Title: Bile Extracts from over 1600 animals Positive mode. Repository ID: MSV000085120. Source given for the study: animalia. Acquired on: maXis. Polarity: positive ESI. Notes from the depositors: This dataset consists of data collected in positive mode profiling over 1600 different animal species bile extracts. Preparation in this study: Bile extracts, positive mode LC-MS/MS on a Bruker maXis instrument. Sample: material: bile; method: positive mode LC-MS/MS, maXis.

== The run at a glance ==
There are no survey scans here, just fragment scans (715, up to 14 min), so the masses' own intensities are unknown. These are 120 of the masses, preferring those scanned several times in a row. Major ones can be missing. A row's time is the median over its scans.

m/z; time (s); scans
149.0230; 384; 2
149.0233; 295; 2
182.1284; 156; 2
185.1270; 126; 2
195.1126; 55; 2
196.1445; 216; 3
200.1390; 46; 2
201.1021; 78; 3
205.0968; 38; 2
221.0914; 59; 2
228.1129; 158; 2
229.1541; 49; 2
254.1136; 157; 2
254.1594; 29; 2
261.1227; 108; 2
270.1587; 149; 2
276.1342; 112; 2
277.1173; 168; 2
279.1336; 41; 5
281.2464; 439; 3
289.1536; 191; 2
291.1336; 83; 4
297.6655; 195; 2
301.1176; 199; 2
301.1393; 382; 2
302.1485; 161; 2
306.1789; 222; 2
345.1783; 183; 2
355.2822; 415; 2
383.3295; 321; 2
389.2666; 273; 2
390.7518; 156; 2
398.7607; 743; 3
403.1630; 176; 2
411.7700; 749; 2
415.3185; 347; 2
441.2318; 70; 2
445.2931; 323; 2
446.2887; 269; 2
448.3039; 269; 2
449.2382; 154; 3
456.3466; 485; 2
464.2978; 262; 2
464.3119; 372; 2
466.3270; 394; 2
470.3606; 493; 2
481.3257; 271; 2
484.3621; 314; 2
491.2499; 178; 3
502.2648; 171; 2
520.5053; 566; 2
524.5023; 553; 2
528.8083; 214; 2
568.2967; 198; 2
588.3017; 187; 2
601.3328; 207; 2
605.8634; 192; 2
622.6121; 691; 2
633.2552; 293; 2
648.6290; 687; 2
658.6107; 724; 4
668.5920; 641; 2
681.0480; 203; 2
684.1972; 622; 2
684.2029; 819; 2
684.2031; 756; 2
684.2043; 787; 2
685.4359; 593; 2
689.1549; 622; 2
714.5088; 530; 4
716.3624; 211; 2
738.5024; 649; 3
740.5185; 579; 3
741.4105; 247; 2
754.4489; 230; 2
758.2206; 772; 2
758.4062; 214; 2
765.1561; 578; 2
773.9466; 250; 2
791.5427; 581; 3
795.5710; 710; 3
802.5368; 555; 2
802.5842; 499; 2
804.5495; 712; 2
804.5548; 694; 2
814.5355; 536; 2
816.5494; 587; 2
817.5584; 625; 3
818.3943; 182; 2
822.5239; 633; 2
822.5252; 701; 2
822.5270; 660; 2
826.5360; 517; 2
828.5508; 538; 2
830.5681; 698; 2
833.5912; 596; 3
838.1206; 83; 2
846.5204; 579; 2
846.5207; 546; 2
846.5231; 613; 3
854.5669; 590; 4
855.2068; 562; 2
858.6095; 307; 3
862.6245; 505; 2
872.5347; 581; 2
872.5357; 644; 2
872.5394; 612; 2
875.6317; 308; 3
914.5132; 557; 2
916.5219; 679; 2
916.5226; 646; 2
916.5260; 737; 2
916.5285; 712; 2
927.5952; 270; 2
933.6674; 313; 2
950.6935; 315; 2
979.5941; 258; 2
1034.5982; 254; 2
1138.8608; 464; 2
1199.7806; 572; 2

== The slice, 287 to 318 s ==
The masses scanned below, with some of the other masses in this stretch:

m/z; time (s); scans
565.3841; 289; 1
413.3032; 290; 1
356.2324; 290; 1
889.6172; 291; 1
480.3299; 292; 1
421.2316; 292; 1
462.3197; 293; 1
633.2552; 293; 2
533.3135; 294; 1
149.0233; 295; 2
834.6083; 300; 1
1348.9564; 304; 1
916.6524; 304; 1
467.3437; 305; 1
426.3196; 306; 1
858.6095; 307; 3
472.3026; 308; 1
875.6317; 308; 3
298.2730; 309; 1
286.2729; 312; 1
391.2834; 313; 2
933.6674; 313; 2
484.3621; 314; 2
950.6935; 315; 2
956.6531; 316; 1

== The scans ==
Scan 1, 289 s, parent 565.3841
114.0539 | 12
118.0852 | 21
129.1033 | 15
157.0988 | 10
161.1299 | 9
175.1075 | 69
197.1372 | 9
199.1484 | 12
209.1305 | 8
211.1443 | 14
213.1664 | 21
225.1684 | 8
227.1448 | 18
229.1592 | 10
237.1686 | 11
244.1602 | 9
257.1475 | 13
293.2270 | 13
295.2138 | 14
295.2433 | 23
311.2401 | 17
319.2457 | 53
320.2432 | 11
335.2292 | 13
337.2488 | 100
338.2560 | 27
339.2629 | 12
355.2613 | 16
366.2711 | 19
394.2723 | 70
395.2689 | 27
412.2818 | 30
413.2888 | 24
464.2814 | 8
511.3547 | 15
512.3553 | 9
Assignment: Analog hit: a known compound | CC(CCC(=O)NCC(=O)NCC(=O)O)C1CCC2C3C(O)CC4CC(O)CCC4(C)C3CC(O)C12C | [M+H]+ | delta +42.0470 | +C3H6. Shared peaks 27, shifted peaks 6. Formula C31H52N2O7, [M+H]+. The scaffold is a hypothesis.
Assigned peaks: 114.0539: C5H8NO2+; 175.1075: C7H15N2O3+; 199.1484: C15H19+; 209.1305: C16H17+; 211.1443: C11H19N2O2+; 229.1592: C16H21O+; 237.1686: C11H25O5+; 257.1475: C12H21N2O4+; 293.2270: C22H29+; 295.2433: C22H31+; 319.2457: C17H35O5+; 320.2432: C16H34NO5+; 337.2488: C19H33N2O3+; 339.2629: C19H35N2O3+; 413.2888: C23H41O6+; 511.3547: C31H47N2O4+; 512.3553: C28H50NO7+

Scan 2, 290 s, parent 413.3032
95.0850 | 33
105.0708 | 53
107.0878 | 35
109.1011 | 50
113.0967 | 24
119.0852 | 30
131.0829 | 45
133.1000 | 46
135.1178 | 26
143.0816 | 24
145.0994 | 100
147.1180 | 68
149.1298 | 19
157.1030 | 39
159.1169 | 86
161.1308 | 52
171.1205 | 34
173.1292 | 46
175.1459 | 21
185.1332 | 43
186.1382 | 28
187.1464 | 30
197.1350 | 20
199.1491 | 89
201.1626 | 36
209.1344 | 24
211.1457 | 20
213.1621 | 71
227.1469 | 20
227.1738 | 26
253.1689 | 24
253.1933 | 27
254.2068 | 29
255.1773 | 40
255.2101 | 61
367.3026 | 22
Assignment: Fragments with one fitting formula: 159.1169 C12H15+, 135.1178 C10H15+, 119.0852 C9H11+, 109.1011 C8H13+.

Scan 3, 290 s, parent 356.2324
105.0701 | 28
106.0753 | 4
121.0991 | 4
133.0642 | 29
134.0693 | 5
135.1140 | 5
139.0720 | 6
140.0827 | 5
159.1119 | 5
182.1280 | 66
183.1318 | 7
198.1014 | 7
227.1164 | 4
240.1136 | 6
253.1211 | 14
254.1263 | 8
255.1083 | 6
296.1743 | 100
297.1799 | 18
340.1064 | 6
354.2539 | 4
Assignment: Fragments with one fitting formula: 105.0701 C8H9+. Ranked ion formulas (unconfirmed): C21H30N3O2+, score 0.45.

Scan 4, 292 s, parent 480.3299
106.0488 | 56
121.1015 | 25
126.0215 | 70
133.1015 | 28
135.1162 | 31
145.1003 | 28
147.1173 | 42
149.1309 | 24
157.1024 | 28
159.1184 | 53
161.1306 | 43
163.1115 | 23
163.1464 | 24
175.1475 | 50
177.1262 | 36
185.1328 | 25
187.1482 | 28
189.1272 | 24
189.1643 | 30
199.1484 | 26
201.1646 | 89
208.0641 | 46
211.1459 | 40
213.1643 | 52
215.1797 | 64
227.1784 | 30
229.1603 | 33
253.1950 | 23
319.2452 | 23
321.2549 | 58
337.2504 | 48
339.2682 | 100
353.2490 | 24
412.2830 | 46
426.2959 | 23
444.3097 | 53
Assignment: Likely Ser-CDCA, CC(CCC(=O)NC(CO)C(=O)O)C1CCC2C3C(O)CC4CC(O)CCC4(C)C3CCC12C or a close isomer (C27H45NO6, [M+H]+). (p = 0.87). Likely class: Steroids and steroid derivatives.
Assigned peaks: 106.0488: C3H8NO3+; 121.1015: C9H13+; 133.1015: C10H13+; 135.1162: C10H15+; 145.1003: C11H13+; 147.1173: C11H15+; 149.1309: C11H17+; 161.1306: C12H17+; 163.1115: C11H15O+; 163.1464: C12H19+; 175.1475: C13H19+; 177.1262: C12H17O+; 185.1328: C14H17+; 187.1482: C14H19+; 189.1272: C13H17O+; 189.1643: C14H21+; 199.1484: C15H19+; 201.1646: C15H21+; 211.1459: C16H19+; 213.1643: C16H21+; 215.1797: C16H23+; 227.1784: C17H23+; 253.1950: C19H25+; 319.2452: C17H35O5+; 321.2549: C24H33+; 337.2504: C24H33O+; 339.2682: C24H35O+; 353.2490: C24H33O2+; 412.2830: C26H38NO3+; 444.3097: C27H42NO4+

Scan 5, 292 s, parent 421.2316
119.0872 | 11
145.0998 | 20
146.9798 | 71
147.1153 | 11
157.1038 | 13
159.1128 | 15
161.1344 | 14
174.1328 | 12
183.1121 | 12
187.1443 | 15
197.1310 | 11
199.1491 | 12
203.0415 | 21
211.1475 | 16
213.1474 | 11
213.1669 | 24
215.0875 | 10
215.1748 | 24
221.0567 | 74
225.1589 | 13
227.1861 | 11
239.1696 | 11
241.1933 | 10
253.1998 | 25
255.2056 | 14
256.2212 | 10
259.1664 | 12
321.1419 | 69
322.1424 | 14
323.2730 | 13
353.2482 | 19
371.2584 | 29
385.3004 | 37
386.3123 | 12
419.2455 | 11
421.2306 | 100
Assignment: Tentatively Tri(butoxyethyl)phosphate, CCCCOCCOP(=O)(OCCOCCCC)OCCOCCCC (C18H39O7P, [M+Na]+). (p = 0.58). Likely class: Organic phosphoric acids and derivatives.
Assigned peaks: 146.9798: C2H5NaO4P+; 199.1491: C15H19+; 211.1475: C16H19+; 321.1419: C12H27NaO6P+; 421.2306: precursor
Ranked candidates for C18H39O7P [M+Na]+: Tri(butoxyethyl)phosphate, CCCCOCCOP(=O)(OCCOCCCC)OCCOCCCC 0.66; none of these 0.34

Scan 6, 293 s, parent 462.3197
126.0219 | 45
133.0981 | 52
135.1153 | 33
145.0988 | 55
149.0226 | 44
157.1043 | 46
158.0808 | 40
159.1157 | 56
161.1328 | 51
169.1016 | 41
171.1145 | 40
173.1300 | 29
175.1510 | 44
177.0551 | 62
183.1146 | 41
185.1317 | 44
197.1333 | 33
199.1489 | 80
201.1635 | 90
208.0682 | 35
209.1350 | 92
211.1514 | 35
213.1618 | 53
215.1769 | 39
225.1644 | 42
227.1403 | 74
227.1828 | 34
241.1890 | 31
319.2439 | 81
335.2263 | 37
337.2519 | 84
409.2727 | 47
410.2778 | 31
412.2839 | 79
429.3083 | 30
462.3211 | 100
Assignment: Composition C27H44NO5+; not identified further. (p = 1.00).
Assigned peaks: 135.1153: C10H15+; 149.0226: C8H5O3+; 158.0808: C7H12NO3+; 159.1157: C12H15+; 161.1328: C12H17+; 169.1016: C13H13+; 171.1145: C13H15+; 177.0551: C10H9O3+; 183.1146: C14H15+; 185.1317: C14H17+; 197.1333: C15H17+; 199.1489: C15H19+; 201.1635: C15H21+; 213.1618: C16H21+; 215.1769: C16H23+; 225.1644: C17H21+; 227.1403: C16H19O+; 337.2519: C24H33O+; 409.2727: C27H37O3+; 412.2839: C26H38NO3+; 462.3211: precursor

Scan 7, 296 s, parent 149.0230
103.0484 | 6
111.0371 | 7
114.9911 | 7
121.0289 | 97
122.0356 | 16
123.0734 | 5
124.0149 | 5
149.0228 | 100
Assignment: Ion formula probably C8H5O3+. (p = 0.81).
Assigned peaks: 121.0289: C7H5O2+; 149.0228: precursor

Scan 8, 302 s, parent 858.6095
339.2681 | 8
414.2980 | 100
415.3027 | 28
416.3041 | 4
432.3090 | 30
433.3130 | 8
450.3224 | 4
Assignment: Ion formula probably C50H84NO10+. Another ion of the same compound would help confirm this. (p = 0.60).
Assigned peaks: 339.2681: C24H35O+; 414.2980: C26H40NO3+; 432.3090: C26H42NO4+; 450.3224: C26H44NO5+

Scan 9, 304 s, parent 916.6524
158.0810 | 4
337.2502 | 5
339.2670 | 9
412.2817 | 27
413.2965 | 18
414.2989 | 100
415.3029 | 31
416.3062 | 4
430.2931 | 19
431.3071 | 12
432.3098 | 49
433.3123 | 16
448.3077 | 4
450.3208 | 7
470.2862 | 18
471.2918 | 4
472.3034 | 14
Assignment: Ion formula probably C52H90N3O10+. Another ion of the same compound would help confirm this. (p = 0.84).
Assigned peaks: 158.0810: C7H12NO3+; 339.2670: C24H35O+; 432.3098: C26H42NO4+; 450.3208: C26H44NO5+

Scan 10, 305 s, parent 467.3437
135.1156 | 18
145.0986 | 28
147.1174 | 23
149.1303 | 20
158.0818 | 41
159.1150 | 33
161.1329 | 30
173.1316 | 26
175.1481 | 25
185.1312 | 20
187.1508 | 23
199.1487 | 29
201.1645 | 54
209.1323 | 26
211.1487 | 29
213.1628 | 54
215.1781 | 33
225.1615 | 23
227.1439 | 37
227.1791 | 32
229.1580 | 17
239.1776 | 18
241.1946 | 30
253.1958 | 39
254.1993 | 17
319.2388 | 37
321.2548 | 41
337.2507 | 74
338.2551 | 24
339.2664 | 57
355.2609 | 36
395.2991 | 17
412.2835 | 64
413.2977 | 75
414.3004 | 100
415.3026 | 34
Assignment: Ion formula probably C26H47N2O5+. Another ion of the same compound would help confirm this. (p = 0.77).
Assigned peaks: 135.1156: C10H15+; 147.1174: C11H15+; 158.0818: C7H12NO3+; 159.1150: C12H15+; 161.1329: C12H17+; 173.1316: C13H17+; 175.1481: C13H19+; 185.1312: C14H17+; 199.1487: C15H19+; 201.1645: C15H21+; 209.1323: C16H17+; 211.1487: C16H19+; 213.1628: C16H21+; 215.1781: C16H23+; 225.1615: C17H21+; 227.1439: C16H19O+; 227.1791: C17H23+; 229.1580: C16H21O+; 239.1776: C18H23+; 241.1946: C18H25+; 253.1958: C19H25+; 413.2977: C22H41N2O5+; 414.3004: C26H40NO3+

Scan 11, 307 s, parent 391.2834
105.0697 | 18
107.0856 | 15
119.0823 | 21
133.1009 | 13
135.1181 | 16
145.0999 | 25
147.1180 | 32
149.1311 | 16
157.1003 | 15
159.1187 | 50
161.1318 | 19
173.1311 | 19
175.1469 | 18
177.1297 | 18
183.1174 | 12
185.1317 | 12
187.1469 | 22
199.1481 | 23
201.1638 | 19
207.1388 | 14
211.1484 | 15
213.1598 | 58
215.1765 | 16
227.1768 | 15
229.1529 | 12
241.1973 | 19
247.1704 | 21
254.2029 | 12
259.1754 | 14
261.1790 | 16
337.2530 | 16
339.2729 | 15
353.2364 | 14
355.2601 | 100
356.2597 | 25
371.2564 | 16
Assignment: Ion C24H39O4+, likely [M+H]+ of C24H38O4; structure open. (p = 0.77).
Assigned peaks: 105.0697: C8H9+; 107.0856: C8H11+; 133.1009: C10H13+; 145.0999: C11H13+; 149.1311: C11H17+; 157.1003: C12H13+; 161.1318: C12H17+; 173.1311: C13H17+; 175.1469: C13H19+; 183.1174: C14H15+; 185.1317: C14H17+; 187.1469: C14H19+; 199.1481: C15H19+; 201.1638: C15H21+; 207.1388: C13H19O2+; 211.1484: C16H19+; 227.1768: C17H23+; 247.1704: C16H23O2+; 337.2530: C24H33O+; 355.2601: C24H35O2+
Ranked candidates: CC(CCC(=O)O)C1CCC2C3CC(=O)C4CC(O)CCC4(C)C3CCC12C as [M+H]+ 0.16; 3beta,7beta-Dihydroxychol-5-en-24-oic Acid, CC(CCC(=O)O)C1CCC2C3C(O)C=C4CC(O)CCC4(C)C3CCC12C as [M+H]+ 0.06; Muricholic acid, CC(CCC(=O)O)C1CCC2C3C(O)C(O)C4CC(O)CCC4(C)C3CCC12C as [M+H-H2O]+ 0.04; 12alpha-hydroxy-3-oxo-5beta-cholan-24-oate, CC(CCC(=O)O)C1CCC2C3CCC4CC(=O)CCC4(C)C3CC(O)C12C as [M+H]+ 0.04; none of these 0.70

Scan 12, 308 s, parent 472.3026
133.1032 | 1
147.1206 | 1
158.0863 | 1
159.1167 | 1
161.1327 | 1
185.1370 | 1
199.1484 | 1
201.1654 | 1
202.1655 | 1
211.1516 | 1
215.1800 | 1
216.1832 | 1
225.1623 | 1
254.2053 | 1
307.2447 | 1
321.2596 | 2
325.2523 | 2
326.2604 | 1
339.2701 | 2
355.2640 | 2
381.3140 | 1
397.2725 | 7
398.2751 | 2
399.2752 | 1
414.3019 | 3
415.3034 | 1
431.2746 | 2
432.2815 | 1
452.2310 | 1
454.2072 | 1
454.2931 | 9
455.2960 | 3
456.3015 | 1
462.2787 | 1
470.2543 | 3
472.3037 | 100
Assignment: Tentatively glycodeoxycholic acid, CC(CCC(=O)NCC(=O)O)C1CCC2C3CCC4CC(O)CCC4(C)C3CC(O)C12C (C26H43NO5, [M+Na]+). (p = 0.59).
Assigned peaks: 159.1167: C12H15+; 161.1327: C12H17+; 199.1484: C15H19+; 215.1800: C16H23+; 307.2447: C16H35O5+; 325.2523: C23H33O+; 339.2701: C24H35O+; 355.2640: C24H35O2+; 381.3140: C25H42NaO+; 414.3019: C26H40NO3+; 454.2931: C26H41NNaO4+; 472.3037: precursor
Ranked candidates for C26H43NO5 [M+Na]+: glycodeoxycholic acid, CC(CCC(=O)NCC(=O)O)C1CCC2C3CCC4CC(O)CCC4(C)C3CC(O)C12C 0.59; CC(CCC(=O)NCC(=O)O)C1CCC2C3C(O)CC4CCCCC4(C)C3CC(O)C12C (in silico) 0.03; none of these 0.38

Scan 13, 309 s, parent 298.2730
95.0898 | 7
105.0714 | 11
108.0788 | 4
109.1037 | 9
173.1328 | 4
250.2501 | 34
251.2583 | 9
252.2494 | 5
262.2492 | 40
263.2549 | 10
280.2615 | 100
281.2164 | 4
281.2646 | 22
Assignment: A weak lead: SPB 18:2;O2, C18H35NO2, [M+H]+. A better scan would help confirm this. (p = 0.52).
Assigned peaks: 250.2501: C17H32N+; 280.2615: C18H34NO+

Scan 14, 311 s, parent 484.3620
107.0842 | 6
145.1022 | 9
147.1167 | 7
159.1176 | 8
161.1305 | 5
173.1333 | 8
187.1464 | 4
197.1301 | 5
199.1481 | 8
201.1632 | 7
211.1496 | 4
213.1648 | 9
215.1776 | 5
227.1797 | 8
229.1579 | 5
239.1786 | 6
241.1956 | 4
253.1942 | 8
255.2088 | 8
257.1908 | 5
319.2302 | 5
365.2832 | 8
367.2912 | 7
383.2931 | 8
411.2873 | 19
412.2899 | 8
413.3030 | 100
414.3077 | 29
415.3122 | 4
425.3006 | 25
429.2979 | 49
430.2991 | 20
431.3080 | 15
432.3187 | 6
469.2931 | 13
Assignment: Likely CC(CCCC(CO)C(=O)O)C1CCC2C3C(O)CC4CC(O)CCC4(C)C3CC(O)C12C or a close isomer (C27H46O6, [M+NH4]+). Much of the strong signal is not assigned to this ion.

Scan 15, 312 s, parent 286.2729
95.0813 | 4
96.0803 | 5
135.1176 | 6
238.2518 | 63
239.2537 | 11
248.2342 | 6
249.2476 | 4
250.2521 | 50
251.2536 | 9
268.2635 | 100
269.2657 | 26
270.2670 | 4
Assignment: Ion C17H36NO2+, likely [M+H]+ of C17H35NO2; structure open. (p = 0.96).
Assigned peaks: 96.0803: C6H10N+; 135.1176: C10H15+; 238.2518: C16H32N+; 250.2521: C17H32N+; 268.2635: C17H34NO+

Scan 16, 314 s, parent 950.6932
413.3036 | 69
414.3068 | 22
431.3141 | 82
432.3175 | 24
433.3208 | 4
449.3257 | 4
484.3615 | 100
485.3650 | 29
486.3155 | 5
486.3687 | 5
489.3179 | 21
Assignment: Appears at about the same time as scan 14, and together they fit one molecule, C27H46O6, as [M+NH4]+ there and [2M+NH4]+ here. Likely CC(CCCC(CO)C(=O)O)C1CCC2C3C(O)CC4CC(O)CCC4(C)C3CC(O)C12C or a close isomer (C27H46O6, [2M+NH4]+). Another ion of the same compound would help confirm this. (p = 0.72).
Assigned peaks: 413.3036: C27H41O3+; 431.3141: C27H43O4+; 449.3257: C27H45O5+; 484.3615: C27H50NO6+

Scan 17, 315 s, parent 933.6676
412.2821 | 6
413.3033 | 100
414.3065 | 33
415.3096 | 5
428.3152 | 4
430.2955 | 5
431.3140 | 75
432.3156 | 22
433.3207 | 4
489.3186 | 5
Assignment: Appears at about the same time as scan 14, and together they fit one molecule, C27H46O6, as [M+NH4]+ there and [2M+H]+ here. So this ion is probably C54H93O12+.
Assigned peaks: 413.3033: C27H41O3+; 431.3140: C27H43O4+; 489.3186: C29H45O6+

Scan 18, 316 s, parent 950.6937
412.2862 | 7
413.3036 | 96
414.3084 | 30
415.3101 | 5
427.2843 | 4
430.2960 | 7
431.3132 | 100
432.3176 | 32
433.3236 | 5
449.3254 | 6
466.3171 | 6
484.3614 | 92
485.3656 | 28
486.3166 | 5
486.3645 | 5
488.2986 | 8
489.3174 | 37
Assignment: Comes out with scan 14, and the two masses fit one molecule, C27H46O6, as [M+NH4]+ there and [2M+NH4]+ here. Likely CC(CCCC(CO)C(=O)O)C1CCC2C3C(O)CC4CC(O)CCC4(C)C3CC(O)C12C or a close isomer (C27H46O6, [2M+NH4]+). Another ion of the same compound would help confirm this. (p = 0.70).
Assigned peaks: 413.3036: C27H41O3+; 427.2843: C27H39O4+; 430.2960: C26H40NO4+; 431.3132: C27H43O4+; 449.3254: C27H45O5+; 466.3171: C26H44NO6+; 484.3614: C27H50NO6+; 488.2986: C28H42NO6+

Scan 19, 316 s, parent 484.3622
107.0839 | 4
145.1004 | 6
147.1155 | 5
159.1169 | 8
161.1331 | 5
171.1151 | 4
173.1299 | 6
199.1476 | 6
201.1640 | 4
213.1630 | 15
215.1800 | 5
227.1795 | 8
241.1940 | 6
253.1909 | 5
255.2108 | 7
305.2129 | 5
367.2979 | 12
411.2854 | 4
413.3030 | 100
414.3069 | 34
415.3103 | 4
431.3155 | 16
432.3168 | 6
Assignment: Ion C27H50NO6+, likely [M+NH4]+ of C27H46O6; structure open. (p = 0.95).
Assigned peaks: 107.0839: C8H11+; 145.1004: C11H13+; 147.1155: C11H15+; 159.1169: C12H15+; 161.1331: C12H17+; 171.1151: C13H15+; 199.1476: C15H19+; 201.1640: C15H21+; 213.1630: C16H21+; 215.1800: C16H23+; 227.1795: C17H23+; 241.1940: C18H25+; 255.2108: C19H27+; 367.2979: C26H39O+; 413.3030: C27H41O3+; 431.3155: C27H43O4+
Ranked candidates for C27H46O6 [M+NH4]+: CC(CCC(O)C(C)C(=O)O)C1CCC2C3C(O)CC4CC(O)CCC4(C)C3CC(O)C12C 0.13; CC(CCCC(C)(O)C(=O)O)C1CCC2C3C(O)CC4CC(O)CCC4(C)C3CC(O)C12C 0.11; CC(CCC(O)C(C)C(=O)O)C1C(O)CC2C3C(O)CC4CC(O)CCC4(C)C3CCC21C 0.03; none of these 0.73

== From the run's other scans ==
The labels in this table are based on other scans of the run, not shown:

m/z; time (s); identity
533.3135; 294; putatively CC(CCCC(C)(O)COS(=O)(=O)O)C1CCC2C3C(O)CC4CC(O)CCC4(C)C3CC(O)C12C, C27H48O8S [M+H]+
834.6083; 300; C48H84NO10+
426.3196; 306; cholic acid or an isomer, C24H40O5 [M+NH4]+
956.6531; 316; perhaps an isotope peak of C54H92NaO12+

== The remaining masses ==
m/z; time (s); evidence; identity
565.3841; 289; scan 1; probably C31H52N2O7 [M+H]+
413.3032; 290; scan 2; unknown
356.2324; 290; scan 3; unknown
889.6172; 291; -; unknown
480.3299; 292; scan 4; likely Ser-CDCA or an isomer, C27H45NO6 [M+H]+
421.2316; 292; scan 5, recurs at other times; tentatively Tri(butoxyethyl)phosphate, C18H39O7P [M+Na]+, usually a lab contaminant (perhaps background, or a peak's tail)
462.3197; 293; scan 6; C27H44NO5+
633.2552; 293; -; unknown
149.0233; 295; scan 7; tentatively C8H5O3+
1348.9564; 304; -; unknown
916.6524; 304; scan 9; tentatively C52H90N3O10+
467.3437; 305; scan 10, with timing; probably [M+NH4]+ of the molecule that gives 472.3026 (tentatively glycodeoxycholic acid)
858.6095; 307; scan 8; tentatively C50H84NO10+
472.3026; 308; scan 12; tentatively glycodeoxycholic acid, C26H43NO5 [M+Na]+
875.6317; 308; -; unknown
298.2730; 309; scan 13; tentatively SPB 18:2;O2, C18H35NO2 [M+H]+
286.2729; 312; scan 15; probably C17H35NO2 [M+H]+
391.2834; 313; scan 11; probably C24H38O4 [M+H]+
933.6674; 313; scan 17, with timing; probably [2M+H]+ of the molecule that gives 484.3621 (C27H46O6)
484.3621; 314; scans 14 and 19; likely CC(CCCC(CO)C(=O)O)C1CCC2C3C(O)CC4CC(O)CCC4(C)C3CC(O)C12C or an isomer, C27H46O6 [M+NH4]+ (the spectrum may be mixed)
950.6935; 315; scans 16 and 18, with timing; probably [2M+NH4]+ of the molecule that gives 484.3621 (C27H46O6)

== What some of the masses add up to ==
- At 308 s, 2 masses probably come from one molecule, tentatively glycodeoxycholic acid (C26H43NO5): 472.3026 [M+Na]+ and 467.3437 [M+NH4]+.
- At 314 s, 3 masses probably come from one molecule, likely CC(CCCC(CO)C(=O)O)C1CCC2C3C(O)CC4CC(O)CCC4(C)C3CC(O)C12C or an isomer (C27H46O6): 484.3621 [M+NH4]+, 933.6674 [2M+H]+ and 950.6935 [2M+NH4]+.